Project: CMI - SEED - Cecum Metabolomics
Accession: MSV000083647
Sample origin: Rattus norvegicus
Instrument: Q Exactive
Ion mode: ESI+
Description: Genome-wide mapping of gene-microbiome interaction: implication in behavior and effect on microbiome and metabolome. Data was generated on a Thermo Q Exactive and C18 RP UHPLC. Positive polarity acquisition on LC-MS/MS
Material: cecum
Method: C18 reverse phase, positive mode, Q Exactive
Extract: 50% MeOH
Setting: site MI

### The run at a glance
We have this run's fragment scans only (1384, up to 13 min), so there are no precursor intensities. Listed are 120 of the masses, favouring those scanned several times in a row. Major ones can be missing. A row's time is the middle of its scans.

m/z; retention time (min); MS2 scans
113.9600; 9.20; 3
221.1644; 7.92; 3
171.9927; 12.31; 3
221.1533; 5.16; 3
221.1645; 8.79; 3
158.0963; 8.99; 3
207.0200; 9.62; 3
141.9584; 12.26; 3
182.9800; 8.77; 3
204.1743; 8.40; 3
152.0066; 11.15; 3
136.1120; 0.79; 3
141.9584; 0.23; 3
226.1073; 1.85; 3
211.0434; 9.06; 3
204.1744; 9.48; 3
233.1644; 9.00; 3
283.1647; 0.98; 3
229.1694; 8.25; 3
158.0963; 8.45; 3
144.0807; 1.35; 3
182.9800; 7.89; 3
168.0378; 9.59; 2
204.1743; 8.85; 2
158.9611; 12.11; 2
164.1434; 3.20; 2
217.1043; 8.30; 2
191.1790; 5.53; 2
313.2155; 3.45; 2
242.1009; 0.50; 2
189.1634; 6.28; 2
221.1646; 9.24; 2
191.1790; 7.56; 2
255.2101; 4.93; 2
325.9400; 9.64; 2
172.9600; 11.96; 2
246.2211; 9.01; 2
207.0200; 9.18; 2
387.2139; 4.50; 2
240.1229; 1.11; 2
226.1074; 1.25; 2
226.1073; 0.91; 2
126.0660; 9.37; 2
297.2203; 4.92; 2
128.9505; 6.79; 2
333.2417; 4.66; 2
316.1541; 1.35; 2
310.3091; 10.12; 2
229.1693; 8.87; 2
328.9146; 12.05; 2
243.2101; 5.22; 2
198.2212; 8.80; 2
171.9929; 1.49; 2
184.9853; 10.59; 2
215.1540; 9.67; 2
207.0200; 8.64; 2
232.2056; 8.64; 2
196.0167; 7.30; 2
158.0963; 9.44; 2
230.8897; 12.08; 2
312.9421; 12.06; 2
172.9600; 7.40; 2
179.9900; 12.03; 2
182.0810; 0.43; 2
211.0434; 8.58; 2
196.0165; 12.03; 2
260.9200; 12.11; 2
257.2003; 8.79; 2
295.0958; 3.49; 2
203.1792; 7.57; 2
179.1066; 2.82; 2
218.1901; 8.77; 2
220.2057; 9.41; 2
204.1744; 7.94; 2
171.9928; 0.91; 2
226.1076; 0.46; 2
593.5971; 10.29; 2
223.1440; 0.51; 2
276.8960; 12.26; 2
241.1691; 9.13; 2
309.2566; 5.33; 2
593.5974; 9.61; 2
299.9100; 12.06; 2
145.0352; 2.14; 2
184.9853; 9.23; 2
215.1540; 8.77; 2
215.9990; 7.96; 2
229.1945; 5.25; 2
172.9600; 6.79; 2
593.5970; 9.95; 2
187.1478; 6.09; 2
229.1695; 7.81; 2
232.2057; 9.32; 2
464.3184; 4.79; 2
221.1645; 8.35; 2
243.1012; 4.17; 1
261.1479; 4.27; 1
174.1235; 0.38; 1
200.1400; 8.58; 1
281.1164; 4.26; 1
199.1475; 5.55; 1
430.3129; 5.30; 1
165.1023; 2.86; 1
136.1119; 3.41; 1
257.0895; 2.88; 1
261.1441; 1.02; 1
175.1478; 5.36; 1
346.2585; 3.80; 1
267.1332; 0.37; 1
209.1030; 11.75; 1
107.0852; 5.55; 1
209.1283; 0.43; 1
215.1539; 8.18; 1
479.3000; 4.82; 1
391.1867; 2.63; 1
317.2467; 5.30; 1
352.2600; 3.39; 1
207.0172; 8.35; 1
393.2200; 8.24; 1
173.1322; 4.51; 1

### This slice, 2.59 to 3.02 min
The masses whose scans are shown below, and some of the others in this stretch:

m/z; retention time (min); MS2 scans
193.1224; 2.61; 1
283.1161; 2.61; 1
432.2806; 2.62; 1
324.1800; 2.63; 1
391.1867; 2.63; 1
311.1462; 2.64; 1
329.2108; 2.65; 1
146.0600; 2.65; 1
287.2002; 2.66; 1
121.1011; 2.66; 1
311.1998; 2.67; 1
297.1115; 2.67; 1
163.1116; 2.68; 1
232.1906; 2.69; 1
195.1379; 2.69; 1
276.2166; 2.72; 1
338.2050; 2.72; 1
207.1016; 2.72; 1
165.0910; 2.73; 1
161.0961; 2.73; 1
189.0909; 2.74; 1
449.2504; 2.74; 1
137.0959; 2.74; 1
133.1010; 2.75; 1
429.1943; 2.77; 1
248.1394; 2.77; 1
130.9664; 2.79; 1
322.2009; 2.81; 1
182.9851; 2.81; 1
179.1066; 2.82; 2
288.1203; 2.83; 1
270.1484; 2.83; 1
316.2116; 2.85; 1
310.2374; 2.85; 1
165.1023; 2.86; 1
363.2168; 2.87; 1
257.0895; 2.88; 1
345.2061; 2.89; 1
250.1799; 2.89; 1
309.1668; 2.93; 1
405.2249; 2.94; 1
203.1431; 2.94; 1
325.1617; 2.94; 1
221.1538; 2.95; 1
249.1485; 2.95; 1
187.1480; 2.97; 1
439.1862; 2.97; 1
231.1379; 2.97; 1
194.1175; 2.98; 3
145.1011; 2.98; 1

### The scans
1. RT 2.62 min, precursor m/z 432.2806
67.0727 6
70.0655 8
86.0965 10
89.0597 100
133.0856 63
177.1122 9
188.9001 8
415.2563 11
[M+NH4]+ of C18H38O10, probably Nonaethylene glycol, OCCOCCOCCOCCOCCOCCOCCOCCOCCO. Likely class: Organooxygen compounds.
Possible structures for C18H38O10 [M+NH4]+ (probability): Nonaethylene glycol, OCCOCCOCCOCCOCCOCCOCCOCCOCCO, p=0.86; other, p=0.14
Peak formulas, by exact mass: 89.0597 = C4H9O2+ from *CCOCCO; 133.0856 = C6H13O3+ from *CCOCCOCCO; 177.1122 = C8H17O4+ from *CCOCCOCCOCCO

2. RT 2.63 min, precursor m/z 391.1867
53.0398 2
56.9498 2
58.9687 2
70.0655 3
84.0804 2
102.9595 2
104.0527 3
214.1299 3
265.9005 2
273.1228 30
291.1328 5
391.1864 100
Best ion formula, uncertain: C20H27N2O6+.
Peak formulas, by exact mass: 70.0655 = C4H8N+; 84.0804 = C5H10N+; 273.1228 = C15H17N2O3+ (loss of C5H10O3); 291.1328 = C15H19N2O4+ (loss of C5H8O2); 391.1864 = C20H27N2O6+ (precursor)

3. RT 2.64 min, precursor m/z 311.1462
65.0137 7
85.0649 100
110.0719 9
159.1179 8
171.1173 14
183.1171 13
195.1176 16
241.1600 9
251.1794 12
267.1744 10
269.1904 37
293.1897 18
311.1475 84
Small ions: 171.1173 C13H15+, 85.0649 C5H9O+. No confident formula. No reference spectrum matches.

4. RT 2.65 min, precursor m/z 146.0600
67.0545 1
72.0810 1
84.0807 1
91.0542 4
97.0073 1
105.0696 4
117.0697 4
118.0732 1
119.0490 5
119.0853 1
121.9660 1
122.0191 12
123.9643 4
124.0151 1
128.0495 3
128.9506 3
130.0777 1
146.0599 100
Composition C9H8NO+; not identified further.

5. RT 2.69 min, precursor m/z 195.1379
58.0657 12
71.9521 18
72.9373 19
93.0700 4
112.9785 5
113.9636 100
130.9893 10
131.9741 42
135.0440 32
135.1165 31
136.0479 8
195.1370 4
C12H19O2+; most likely C12H18O2 as [M+H]+. No structure assigned. Much of the strong signal is not assigned to this ion.

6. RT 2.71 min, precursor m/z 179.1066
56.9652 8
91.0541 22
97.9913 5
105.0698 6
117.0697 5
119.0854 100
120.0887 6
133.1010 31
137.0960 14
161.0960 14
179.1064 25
C11H15O2+; most likely C11H14O2 as [M+H]+. No structure assigned.
Peak formulas, by exact mass: 91.0541 = C7H7+ (loss of C4H8O2); 105.0698 = C8H9+ (loss of C3H6O2); 117.0697 = C9H9+ (loss of C2H6O2); 119.0854 = C9H11+ (loss of C2H4O2); 133.1010 = C10H13+ (loss of CH2O2); 137.0960 = C9H13O+ (loss of C2H2O); 161.0960 = C11H13O+ (loss of H2O); 179.1064 = C11H15O2+ (precursor)

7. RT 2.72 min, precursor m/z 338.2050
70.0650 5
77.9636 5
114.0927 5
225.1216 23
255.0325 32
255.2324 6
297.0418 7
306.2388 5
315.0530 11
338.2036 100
Composition C15H29N3NaO4+; not identified further. A better scan would help confirm this.

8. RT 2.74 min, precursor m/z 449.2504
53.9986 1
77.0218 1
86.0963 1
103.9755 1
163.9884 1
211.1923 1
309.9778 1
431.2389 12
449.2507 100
Composition C23H38NaO7+; not identified further. A better scan would help confirm this.
Peak formulas, by exact mass: 431.2389 = C23H36NaO6+ (loss of H2O); 449.2507 = C23H38NaO7+ (precursor)

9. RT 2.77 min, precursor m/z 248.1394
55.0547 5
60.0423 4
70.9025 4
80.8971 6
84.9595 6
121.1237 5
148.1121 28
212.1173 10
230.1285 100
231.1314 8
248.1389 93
C13H18N3O2+; most likely C13H17N3O2 as [M+H]+. No structure assigned.
Possible structures for C13H17N3O2 [M+H]+ (probability): OC12ONC(c3ccccn3)C1N1CCC2CC1, p=0.06; 5-[(3-cyano-4,6-dimethyl-2-pyridinyl)amino]pentanoic acid, Cc1cc(C)c(C#N)c(NCCCCC(=O)O)n1, p=0.04; other, p=0.90
Peak formulas, by exact mass: 55.0547 = C4H7+ (loss of C9H11N3O2); 148.1121 = C10H14N+ (loss of C3H4N2O2); 212.1173 = C13H14N3+ (loss of 2 H2O); 230.1285 = C13H16N3O+ (loss of H2O); 248.1389 = C13H18N3O2+ (precursor)

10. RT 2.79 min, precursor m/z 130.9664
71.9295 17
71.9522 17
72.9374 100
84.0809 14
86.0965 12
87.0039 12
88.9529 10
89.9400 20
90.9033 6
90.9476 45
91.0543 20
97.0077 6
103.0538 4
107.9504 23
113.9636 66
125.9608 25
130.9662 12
Reads as inorganic or metal-containing ion.

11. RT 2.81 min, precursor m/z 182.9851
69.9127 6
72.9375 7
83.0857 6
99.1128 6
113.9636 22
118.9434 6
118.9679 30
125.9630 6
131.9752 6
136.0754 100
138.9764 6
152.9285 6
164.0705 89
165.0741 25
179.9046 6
Reads as inorganic or metal-containing ion. A better scan would help confirm this.

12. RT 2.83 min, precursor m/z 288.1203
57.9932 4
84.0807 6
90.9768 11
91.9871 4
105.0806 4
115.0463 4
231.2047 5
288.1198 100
Composition C14H19NNaO4+; not identified further. Another ion of the same compound would help confirm this.

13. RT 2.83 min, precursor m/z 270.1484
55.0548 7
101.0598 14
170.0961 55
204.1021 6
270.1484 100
C17H20NO2+; most likely C17H20NO2 as [M]+. No structure assigned.
Possible structures for C17H20NO2 [M]+ (probability): O=C(O)CCCC[n+]1ccc(Cc2ccccc2)cc1 (in silico), p=0.09; O=C(O)CCCC[n+]1cccc(Cc2ccccc2)c1 (in silico), p=0.08; other, p=0.83
Peak formulas, by exact mass: 55.0548 = C4H7+; 101.0598 = C5H9O2+ (loss of C12H11N); 170.0961 = C12H12N+ (loss of C5H8O2); 204.1021 = C12H14NO2+ (loss of C5H6); 270.1484 = C17H20NO2+ (precursor)

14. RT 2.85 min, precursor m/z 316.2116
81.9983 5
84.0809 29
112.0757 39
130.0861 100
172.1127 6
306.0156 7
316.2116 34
C16H30NO5+; most likely C16H29NO5 as [M+H]+. No structure assigned.
Peak formulas, by exact mass: 84.0809 = C5H10N+; 112.0757 = C6H10NO+; 130.0861 = C6H12NO2+ (loss of C10H18O3); 172.1127 = C12H14N+; 316.2116 = C16H30NO5+ (precursor)

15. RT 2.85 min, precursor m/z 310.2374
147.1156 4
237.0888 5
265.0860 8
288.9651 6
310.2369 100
Best ion formula, uncertain: C18H32NO3+. A better scan would help confirm this.

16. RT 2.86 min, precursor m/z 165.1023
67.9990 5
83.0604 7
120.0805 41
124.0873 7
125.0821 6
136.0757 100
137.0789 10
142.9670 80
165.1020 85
Best ion formula, uncertain: C9H13N2O+.
Possible structures for C9H12N2O [M+H]+ (probability): NC(=O)C(N)Cc1ccccc1, p=0.38; Kynuramine, NCCC(=O)c1ccccc1N, p=0.05; other, p=0.57
Peak formulas, by exact mass: 83.0604 = C4H7N2+ (loss of C5H6O); 120.0805 = C8H10N+ (loss of CH3NO); 136.0757 = C8H10NO+ (loss of CH3N); 165.1020 = C9H13N2O+ (precursor)

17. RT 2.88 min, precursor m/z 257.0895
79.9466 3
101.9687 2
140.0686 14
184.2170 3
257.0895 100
Best ion formula, uncertain: C12H14N2NaO3+.

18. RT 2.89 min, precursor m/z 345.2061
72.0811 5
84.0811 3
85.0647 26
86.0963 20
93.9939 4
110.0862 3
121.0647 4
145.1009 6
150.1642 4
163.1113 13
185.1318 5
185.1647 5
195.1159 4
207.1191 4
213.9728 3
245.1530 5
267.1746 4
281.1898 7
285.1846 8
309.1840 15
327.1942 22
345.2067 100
Mass differences fit C2H4O2 to 285.1846, CH2O2 + H2O to 281.1898. Small ions: 163.1113 C11H15O+, 145.1009 C11H13+, 121.0647 C8H9O+, 86.0963 C5H12N+, 85.0647 C5H9O+, 84.0811 C5H10N+, 72.0811 C4H10N+. Often a marker: 86.0963 (leucine or isoleucine immonium); isomers are possible. No confident formula. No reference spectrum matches.

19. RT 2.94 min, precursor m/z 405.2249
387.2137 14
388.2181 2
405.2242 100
C21H34NaO6+; most likely C21H34O6 as [M+Na]+. No structure assigned.
Possible structures for C21H34O6 [M+Na]+ (probability): Sarcostin, CC(O)C1(O)CCC2(O)C3(O)CC=C4CC(O)CCC4(C)C3CC(O)C12C, p=0.16; CC(O)C1(O)CCC2(O)C3CC=C4CC(O)CCC4(C)C3C(O)C2(O)C1C, p=0.03; other, p=0.81
Peak formulas, by exact mass: 387.2137 = C21H32NaO5+ (loss of H2O); 405.2242 = C21H34NaO6+ (precursor)

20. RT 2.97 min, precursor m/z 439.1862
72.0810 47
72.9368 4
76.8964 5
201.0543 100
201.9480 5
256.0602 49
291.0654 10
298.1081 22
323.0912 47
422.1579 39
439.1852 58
C24H27N2O6+; most likely C24H26N2O6 as [M+H]+. No structure assigned.
Peak formulas, by exact mass: 72.0810 = C4H10N+; 201.0543 = C12H9O3+; 256.0602 = C14H10NO4+ (loss of C10H17NO2); 291.0654 = C18H11O4+ (loss of C6H16N2O2); 298.1081 = C17H16NO4+ (loss of C7H11NO2); 323.0912 = C19H15O5+ (loss of C5H12N2O); 422.1579 = C24H24NO6+ (loss of NH3); 439.1852 = C24H27N2O6+ (precursor)

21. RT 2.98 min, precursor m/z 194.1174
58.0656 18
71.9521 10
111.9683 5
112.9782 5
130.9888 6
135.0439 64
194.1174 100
C11H16NO2+; most likely C11H16NO2 as [M]+. No structure assigned.
Possible structures for C11H16NO2 [M]+ (probability): (4-carboxyphenyl)methyl-trimethylazanium, C[N+](C)(C)Cc1ccc(C(=O)O)cc1, p=0.48; (3-carboxyphenyl)methyl-trimethylazanium, C[N+](C)(C)Cc1cccc(C(=O)O)c1, p=0.03; other, p=0.49
Peak formulas, by exact mass: 58.0656 = C3H8N+ (loss of C8H8O2); 135.0439 = C8H7O2+ (loss of C3H9N); 194.1174 = C11H16NO2+ (precursor)

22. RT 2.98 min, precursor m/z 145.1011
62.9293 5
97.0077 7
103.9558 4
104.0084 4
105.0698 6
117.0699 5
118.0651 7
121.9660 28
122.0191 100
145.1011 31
Composition C11H13+; not identified further. A better scan would help confirm this. Much of the strong signal is not assigned to this ion.

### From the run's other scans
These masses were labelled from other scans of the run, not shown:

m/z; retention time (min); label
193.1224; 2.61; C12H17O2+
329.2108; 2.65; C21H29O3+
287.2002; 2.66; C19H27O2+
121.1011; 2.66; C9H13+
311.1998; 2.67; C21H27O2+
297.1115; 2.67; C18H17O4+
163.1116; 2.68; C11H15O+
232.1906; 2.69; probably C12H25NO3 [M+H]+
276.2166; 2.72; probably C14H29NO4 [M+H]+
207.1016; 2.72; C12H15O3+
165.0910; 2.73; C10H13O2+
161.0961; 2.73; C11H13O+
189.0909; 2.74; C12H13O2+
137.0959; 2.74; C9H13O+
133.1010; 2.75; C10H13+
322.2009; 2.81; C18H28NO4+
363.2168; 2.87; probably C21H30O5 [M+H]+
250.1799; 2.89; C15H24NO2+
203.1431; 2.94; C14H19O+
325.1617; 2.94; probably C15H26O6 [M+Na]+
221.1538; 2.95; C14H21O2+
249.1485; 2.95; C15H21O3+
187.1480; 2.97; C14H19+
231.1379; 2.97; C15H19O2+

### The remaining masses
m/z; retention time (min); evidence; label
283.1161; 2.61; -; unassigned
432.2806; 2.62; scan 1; likely Nonaethylene glycol, C18H38O10 [M+NH4]+, usually a lab contaminant
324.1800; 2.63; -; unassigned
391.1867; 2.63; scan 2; tentatively C20H27N2O6+
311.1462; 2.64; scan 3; unassigned
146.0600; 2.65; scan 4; probably C9H8NO+
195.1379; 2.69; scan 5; probably C12H18O2 [M+H]+ (the spectrum may be mixed)
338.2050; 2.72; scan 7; probably C15H29N3NaO4+
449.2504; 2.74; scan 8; probably C23H38NaO7+
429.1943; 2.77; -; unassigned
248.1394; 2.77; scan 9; probably C13H17N3O2 [M+H]+
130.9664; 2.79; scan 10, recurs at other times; probably an inorganic or metal-containing ion (perhaps background, or a peak's tail)
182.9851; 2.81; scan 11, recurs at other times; probably an inorganic or metal-containing ion (perhaps background, or a peak's tail)
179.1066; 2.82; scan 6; probably C11H14O2 [M+H]+
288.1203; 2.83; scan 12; probably C14H19NNaO4+
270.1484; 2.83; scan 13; probably C17H20NO2 [M]+
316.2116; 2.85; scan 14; probably C16H29NO5 [M+H]+
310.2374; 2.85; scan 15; tentatively C18H32NO3+
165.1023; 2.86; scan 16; tentatively C9H13N2O+
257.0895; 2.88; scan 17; tentatively C12H14N2NaO3+
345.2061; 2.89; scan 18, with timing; probably [M+H-H2O]+ of the molecule that gives 363.2168 (C21H30O5)
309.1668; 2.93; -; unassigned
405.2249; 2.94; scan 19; probably C21H34O6 [M+Na]+
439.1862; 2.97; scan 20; probably C24H26N2O6 [M+H]+
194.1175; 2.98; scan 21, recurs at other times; probably C11H16NO2 [M]+ (perhaps background, or a peak's tail)
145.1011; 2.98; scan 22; probably C11H13+ (the spectrum may be mixed)

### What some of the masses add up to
- At 2.87 min, 2 masses probably come from one molecule, C21H30O5: 363.2168 [M+H]+ and 345.2061 [M+H-H2O]+.